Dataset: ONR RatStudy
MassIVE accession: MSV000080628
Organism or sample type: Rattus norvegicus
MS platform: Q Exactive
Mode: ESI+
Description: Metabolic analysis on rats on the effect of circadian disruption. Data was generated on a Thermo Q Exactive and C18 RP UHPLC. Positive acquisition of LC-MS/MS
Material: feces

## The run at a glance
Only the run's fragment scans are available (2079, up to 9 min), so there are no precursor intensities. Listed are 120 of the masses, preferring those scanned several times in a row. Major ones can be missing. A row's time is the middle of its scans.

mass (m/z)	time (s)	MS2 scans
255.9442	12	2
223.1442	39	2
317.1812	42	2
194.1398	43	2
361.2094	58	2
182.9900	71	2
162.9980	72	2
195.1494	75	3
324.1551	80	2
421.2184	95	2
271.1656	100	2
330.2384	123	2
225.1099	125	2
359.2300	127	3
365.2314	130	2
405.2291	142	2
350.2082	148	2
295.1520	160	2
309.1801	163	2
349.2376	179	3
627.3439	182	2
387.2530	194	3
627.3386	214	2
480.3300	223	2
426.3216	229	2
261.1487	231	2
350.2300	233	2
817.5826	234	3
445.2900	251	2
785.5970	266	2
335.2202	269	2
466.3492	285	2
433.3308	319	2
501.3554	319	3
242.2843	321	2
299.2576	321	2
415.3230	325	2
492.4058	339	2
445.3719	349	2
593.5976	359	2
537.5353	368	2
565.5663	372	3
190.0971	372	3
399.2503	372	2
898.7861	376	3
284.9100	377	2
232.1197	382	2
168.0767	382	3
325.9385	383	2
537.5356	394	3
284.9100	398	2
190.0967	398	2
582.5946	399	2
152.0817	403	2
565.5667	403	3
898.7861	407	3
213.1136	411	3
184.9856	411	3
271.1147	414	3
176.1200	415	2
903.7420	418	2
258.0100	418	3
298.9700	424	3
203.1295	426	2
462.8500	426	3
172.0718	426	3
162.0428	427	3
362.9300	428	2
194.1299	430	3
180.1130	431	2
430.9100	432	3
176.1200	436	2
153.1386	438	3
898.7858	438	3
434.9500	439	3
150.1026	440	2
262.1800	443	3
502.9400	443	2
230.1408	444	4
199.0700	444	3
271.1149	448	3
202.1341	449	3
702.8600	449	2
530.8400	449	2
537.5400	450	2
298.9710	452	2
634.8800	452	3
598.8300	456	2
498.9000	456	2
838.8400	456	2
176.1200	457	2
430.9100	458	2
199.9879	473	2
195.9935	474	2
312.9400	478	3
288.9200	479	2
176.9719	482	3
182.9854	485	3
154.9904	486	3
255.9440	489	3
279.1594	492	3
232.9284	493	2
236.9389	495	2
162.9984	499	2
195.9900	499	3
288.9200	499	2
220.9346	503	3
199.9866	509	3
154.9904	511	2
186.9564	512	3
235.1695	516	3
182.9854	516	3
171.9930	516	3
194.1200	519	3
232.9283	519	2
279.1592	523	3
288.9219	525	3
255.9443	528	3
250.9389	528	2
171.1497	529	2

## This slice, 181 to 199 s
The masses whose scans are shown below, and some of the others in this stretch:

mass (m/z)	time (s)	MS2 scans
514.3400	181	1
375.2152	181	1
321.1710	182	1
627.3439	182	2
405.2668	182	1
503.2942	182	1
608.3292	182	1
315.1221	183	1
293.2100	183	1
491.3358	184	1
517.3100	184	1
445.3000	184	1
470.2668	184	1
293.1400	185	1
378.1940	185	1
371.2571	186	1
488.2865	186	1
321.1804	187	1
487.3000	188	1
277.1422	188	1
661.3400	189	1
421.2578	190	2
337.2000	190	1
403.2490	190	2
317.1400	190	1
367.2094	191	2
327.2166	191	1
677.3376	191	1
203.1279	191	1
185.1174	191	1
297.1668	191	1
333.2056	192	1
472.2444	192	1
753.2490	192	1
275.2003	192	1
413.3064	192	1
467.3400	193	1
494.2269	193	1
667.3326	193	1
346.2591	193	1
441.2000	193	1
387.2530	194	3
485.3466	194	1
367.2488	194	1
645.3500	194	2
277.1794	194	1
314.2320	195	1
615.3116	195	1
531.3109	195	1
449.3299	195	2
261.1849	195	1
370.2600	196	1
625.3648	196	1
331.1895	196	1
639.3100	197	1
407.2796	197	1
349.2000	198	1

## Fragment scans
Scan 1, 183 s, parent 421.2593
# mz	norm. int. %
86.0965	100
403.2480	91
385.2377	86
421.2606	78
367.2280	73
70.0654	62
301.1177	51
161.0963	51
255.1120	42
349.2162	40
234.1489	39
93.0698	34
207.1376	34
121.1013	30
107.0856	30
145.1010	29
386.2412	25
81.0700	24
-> Neutral losses: H2O to 403.2480, 2 H2O to 385.2377. Small ions: 121.1013 C9H13+, 107.0856 C8H11+, 93.0698 C7H9+, 86.0965 C5H12N+, 70.0654 C4H8N+. Formula candidates: C25H33N4O2+ 0.64. Top candidate: [M+H]+ of C25H32N4O2. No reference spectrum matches.

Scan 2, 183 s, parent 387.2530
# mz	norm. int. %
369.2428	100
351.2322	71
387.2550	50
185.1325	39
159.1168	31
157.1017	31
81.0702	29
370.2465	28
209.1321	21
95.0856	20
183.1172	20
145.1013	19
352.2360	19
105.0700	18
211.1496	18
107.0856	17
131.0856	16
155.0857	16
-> Neutral losses: H2O to 369.2428, 2 H2O to 351.2322. Small ions: 159.1168 C12H15+, 157.1017 C12H13+, 145.1013 C11H13+, 95.0856 C7H11+, 81.0702 C6H9+. Formula: undetermined. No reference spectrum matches.

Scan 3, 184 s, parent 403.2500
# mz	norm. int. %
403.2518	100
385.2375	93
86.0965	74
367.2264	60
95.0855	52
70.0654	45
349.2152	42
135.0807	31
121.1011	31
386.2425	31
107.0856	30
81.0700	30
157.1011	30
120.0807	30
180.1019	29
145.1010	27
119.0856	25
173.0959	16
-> Small ions: 121.1011 C9H13+, 107.0856 C8H11+, 95.0855 C7H11+, 86.0965 C5H12N+, 70.0654 C4H8N+. Formula: undetermined. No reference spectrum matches.

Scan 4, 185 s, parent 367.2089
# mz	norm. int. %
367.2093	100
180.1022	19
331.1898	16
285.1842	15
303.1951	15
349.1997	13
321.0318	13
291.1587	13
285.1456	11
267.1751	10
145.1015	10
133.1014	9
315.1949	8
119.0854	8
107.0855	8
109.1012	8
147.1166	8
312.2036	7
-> Neutral losses: H2O to 349.1997. Small ions: 145.1015 C11H13+, 133.1014 C10H13+, 119.0854 C9H11+, 109.1012 C8H13+, 107.0855 C8H11+. Formula: undetermined. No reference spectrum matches.

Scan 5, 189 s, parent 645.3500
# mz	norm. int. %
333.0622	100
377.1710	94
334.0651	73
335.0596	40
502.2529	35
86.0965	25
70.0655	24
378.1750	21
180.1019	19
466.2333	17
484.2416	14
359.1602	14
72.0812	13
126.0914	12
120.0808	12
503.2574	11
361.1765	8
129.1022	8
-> Ion formula probably C33H49N4O9+. This ion alone may not settle the call. Estimated probability 0.86.

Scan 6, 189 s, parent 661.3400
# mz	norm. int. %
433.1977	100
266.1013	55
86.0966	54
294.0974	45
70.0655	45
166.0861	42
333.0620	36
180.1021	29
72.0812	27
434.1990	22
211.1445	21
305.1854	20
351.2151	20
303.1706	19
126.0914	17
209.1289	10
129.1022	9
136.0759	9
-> Small ions: 86.0966 C5H12N+, 72.0812 C4H10N+, 70.0655 C4H8N+. Formula: undetermined. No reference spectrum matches.

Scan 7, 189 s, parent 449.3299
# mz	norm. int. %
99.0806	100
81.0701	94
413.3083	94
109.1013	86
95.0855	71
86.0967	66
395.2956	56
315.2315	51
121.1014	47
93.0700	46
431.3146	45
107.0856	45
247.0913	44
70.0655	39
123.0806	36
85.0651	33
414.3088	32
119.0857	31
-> Neutral losses: 2 H2O to 413.3083. Small ions: 121.1014 C9H13+, 109.1013 C8H13+, 95.0855 C7H11+, 86.0967 C5H12N+, 81.0701 C6H9+. Formula: undetermined. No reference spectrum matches.

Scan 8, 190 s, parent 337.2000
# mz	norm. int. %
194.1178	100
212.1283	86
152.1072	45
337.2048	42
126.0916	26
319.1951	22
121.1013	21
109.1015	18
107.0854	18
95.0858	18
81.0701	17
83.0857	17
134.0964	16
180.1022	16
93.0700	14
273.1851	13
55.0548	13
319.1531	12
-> Neutral losses: CH2O2 + H2O to 273.1851. Ion formula C19H29O5+; adduct and structure open. A better scan would help confirm this. Some main peaks are unassigned, so the spectrum may be mixed.

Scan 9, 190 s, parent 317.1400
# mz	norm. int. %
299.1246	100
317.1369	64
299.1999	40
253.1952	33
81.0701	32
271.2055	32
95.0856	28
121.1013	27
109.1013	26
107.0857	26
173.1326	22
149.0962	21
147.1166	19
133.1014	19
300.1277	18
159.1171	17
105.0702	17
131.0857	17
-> Ion formula probably C18H21O5+. The call may need more than this one scan. Estimated probability 0.59.

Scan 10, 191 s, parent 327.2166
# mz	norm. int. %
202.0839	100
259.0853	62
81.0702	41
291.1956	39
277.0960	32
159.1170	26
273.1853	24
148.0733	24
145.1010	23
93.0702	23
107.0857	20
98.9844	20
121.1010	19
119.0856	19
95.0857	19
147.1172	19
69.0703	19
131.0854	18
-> Neutral losses: 2 H2O to 291.1956, 3 H2O to 273.1853. Likely formula C18H30O5 ([M+H]+, ion C18H31O5+). Estimated probability 0.82.

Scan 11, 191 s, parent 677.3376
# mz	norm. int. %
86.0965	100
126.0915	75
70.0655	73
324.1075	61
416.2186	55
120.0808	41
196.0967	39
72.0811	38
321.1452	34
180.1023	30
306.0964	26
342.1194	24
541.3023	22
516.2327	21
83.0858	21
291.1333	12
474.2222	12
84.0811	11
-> Small ions: 120.0808 C8H10N+, 86.0965 C5H12N+, 83.0858 C6H11+, 72.0811 C4H10N+, 70.0655 C4H8N+. Formula: undetermined. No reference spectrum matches.

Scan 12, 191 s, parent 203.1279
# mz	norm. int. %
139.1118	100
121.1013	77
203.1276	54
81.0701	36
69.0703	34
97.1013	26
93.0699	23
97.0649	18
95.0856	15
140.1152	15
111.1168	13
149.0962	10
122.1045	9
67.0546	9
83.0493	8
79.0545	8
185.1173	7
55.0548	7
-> Sebacic acid, C10H18O4, [M+H]+, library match (level 2). SMILES O=C(O)CCCCCCCCC(=O)O. Belongs to Lipids and lipid-like molecules / Fatty Acyls.

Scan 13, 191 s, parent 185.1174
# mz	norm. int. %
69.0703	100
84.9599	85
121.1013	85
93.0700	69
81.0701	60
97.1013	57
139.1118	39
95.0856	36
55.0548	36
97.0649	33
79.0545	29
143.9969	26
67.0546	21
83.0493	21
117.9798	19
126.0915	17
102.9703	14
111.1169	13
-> Elutes with scan 12, and together they fit one molecule, C10H18O4, as [M+H]+ there and [M+H-H2O]+ here. So this ion is probably C10H17O3+.
Possible structures (probability):
7% Sebacic acid, O=C(O)CCCCCCCCC(=O)O as [M+H-H2O]+
7% oxacycloundecane-2,3-dione, O=C1CCCCCCCCOC1=O as [M+H]+
5% 9-methyloxecane-2,8-dione, CC1COC(=O)CCCCCC1=O as [M+H]+
4% oxacycloundecane-2,11-dione, O=C1CCCCCCCCC(=O)O1 as [M+H]+
3% 3-pentyloxane-2,6-dione, CCCCCC1CCC(=O)OC1=O as [M+H]+
74% other

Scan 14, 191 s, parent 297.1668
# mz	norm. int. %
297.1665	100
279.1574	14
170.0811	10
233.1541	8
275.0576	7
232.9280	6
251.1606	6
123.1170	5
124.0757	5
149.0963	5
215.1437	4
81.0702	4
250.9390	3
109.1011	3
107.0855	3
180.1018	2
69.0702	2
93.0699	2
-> Neutral losses: H2O to 279.1574, CH2O2 to 251.1606. Ion formula probably C14H26NaO5+. A better scan would help confirm this.

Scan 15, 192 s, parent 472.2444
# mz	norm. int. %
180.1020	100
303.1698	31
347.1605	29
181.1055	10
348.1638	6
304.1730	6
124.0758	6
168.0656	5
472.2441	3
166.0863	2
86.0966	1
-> Ion formula probably C25H34N3O6+. This ion alone may not settle the call. Estimated probability 0.58.

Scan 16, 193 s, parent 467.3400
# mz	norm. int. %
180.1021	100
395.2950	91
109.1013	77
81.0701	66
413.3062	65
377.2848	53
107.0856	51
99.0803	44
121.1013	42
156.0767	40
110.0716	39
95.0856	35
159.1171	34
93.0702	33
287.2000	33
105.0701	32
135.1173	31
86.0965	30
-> Small ions: 121.1013 C9H13+, 109.1013 C8H13+, 107.0856 C8H11+, 95.0856 C7H11+, 81.0701 C6H9+. Formula: undetermined. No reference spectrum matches.

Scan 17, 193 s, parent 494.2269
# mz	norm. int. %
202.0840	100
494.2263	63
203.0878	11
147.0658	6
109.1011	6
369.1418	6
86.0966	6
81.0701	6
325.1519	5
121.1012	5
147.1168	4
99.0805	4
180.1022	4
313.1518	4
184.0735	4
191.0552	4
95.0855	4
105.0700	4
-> Small ions: 109.1011 C8H13+, 86.0966 C5H12N+, 81.0701 C6H9+. Formula: undetermined. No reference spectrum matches.

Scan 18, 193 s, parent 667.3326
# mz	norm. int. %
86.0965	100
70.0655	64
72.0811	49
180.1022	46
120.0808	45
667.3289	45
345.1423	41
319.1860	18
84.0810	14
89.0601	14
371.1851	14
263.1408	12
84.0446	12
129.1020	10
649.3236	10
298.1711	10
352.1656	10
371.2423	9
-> Likely formula C33H48N4O9 ([M+Na]+, ion C33H48N4NaO9+). A better scan would help confirm this. Estimated probability 0.72.

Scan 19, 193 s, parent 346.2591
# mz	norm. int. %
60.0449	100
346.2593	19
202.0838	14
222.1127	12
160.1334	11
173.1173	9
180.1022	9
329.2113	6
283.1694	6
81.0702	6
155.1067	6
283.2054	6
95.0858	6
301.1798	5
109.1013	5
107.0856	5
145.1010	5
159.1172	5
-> Ion formula probably C18H36NO5+. A better scan would help confirm this. Estimated probability 0.89.

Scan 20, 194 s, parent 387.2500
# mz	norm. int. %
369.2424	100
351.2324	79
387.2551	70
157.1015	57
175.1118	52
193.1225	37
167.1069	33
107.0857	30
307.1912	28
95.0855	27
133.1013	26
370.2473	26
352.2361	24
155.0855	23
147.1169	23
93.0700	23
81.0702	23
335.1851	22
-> Ion formula probably C24H35O4+. Estimated probability 0.80.

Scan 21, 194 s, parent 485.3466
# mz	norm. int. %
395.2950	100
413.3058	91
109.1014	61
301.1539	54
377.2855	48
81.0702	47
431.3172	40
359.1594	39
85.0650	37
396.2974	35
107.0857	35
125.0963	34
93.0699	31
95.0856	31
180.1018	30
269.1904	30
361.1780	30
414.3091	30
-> Neutral losses: 3 H2O to 431.3172. Small ions: 109.1014 C8H13+, 107.0857 C8H11+, 95.0856 C7H11+, 93.0699 C7H9+, 81.0702 C6H9+. Formula: undetermined. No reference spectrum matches.

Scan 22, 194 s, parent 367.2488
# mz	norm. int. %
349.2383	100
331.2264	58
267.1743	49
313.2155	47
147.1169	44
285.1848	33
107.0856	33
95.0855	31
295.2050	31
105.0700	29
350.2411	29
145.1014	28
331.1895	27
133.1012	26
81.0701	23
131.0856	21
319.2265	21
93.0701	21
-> Neutral losses: H2O to 349.2383, 2 H2O to 331.2264. [M+H]+ of C21H34O5; a weak lead is CC12CCC(O)CC1CCC1C2C(O)CC2(C)C1CCC2(O)C(=O)CO or something close to it. Estimated probability 0.58. Class: Steroids and steroid derivatives.
Possible structures for C21H34O5 [M+H]+ (probability):
37% CC12CCC(O)CC1CCC1C2C(O)CC2(C)C1CCC2(O)C(=O)CO
63% other

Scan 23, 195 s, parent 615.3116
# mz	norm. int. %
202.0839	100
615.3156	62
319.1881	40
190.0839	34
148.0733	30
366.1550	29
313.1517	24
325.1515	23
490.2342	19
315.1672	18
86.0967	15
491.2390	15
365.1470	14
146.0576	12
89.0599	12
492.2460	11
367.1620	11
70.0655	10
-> Tentatively Urobilinogen, CCC1=C(C)C(Cc2[nH]c(Cc3[nH]c(CC4NC(=O)C(C)=C4CC)c(C)c3CCC(=O)O)c(CCC(=O)O)c2C)NC1=O (C33H44N4O6, [M+Na]+). Estimated probability 0.62.
Possible structures for C33H44N4O6 [M+Na]+ (probability):
62% Urobilinogen, CCC1=C(C)C(Cc2[nH]c(Cc3[nH]c(CC4NC(=O)C(C)=C4CC)c(C)c3CCC(=O)O)c(CCC(=O)O)c2C)NC1=O
4% CCC1=C(C)C(Cc2[nH]c(Cc3[nH]c(CC4NC(=O)C(CC)=C4C)c(C)c3CCC(=O)O)c(CCC(=O)O)c2C)NC1=O
34% other

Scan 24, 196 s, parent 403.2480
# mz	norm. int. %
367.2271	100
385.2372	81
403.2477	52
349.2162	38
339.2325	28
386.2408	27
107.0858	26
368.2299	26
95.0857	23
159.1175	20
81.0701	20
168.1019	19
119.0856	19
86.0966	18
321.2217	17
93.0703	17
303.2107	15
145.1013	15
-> Neutral losses: H2O to 385.2372, 2 H2O to 367.2271, 3 H2O to 349.2162, CH2O2 + H2O to 339.2325. Small ions: 159.1175 C12H15+, 119.0856 C9H11+, 107.0858 C8H11+, 95.0857 C7H11+, 81.0701 C6H9+. Formula: undetermined. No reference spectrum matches.

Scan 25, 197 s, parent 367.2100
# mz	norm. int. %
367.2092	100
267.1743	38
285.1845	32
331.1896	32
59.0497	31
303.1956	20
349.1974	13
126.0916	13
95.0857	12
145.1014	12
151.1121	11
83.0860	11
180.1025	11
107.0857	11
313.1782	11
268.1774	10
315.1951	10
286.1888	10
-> Neutral losses: 2 H2O to 331.1896, 3 H2O to 313.1782, CH2O2 + H2O to 303.1956. Ion formula probably C18H32NaO6+. Estimated probability 0.72.

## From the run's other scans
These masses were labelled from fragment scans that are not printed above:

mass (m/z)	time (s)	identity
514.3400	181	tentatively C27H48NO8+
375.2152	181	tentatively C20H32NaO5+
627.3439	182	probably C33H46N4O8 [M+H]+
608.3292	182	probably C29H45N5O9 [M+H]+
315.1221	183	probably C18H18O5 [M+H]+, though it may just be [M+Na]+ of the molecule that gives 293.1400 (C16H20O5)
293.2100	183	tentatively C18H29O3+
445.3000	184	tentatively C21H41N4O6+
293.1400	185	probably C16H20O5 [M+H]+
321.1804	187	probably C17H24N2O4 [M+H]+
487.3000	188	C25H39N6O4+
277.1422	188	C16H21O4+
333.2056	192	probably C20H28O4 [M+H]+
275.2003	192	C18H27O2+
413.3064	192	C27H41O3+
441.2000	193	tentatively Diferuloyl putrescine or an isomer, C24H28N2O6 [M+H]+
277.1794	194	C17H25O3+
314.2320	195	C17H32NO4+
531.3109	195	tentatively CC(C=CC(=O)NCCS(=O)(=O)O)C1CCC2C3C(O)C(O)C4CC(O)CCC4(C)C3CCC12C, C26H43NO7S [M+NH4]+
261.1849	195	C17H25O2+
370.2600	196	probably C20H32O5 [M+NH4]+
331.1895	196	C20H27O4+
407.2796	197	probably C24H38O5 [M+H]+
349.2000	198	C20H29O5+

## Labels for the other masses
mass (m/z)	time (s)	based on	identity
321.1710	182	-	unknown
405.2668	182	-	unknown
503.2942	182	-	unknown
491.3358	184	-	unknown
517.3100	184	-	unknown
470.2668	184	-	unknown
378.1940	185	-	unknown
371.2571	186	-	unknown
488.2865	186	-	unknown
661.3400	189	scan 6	unknown
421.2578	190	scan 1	unknown
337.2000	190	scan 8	probably C19H29O5+ (the spectrum may be mixed)
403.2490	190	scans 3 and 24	unknown
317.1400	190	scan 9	tentatively C18H21O5+
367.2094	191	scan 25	tentatively C18H32NaO6+
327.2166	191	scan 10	probably C18H30O5 [M+H]+
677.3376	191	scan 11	unknown
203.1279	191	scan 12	putatively Sebacic acid, C10H18O4 [M+H]+
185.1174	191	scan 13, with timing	probably [M+H-H2O]+ of the molecule that gives 203.1279 (putatively Sebacic acid)
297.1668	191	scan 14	tentatively C14H26NaO5+
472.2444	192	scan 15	tentatively C25H34N3O6+
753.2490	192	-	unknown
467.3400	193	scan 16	unknown
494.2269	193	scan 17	unknown
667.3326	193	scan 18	probably C33H48N4O9 [M+Na]+
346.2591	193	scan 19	tentatively C18H36NO5+
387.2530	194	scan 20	tentatively C24H35O4+
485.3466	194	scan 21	unknown
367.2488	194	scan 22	tentatively CC12CCC(O)CC1CCC1C2C(O)CC2(C)C1CCC2(O)C(=O)CO or an isomer, C21H34O5 [M+H]+
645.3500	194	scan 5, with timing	probably [M+H]+ of the molecule that gives 667.3326 (C33H48N4O9)
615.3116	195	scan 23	tentatively Urobilinogen, C33H44N4O6 [M+Na]+
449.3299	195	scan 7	unknown
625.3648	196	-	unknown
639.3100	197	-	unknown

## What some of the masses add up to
- At 191 s, 2 masses probably come from one molecule, putatively Sebacic acid (C10H18O4): 203.1279 [M+H]+ and 185.1174 [M+H-H2O]+.
- At 193 s, 2 masses probably come from one molecule, C33H48N4O9: 667.3326 [M+Na]+ and 645.3500 [M+H]+.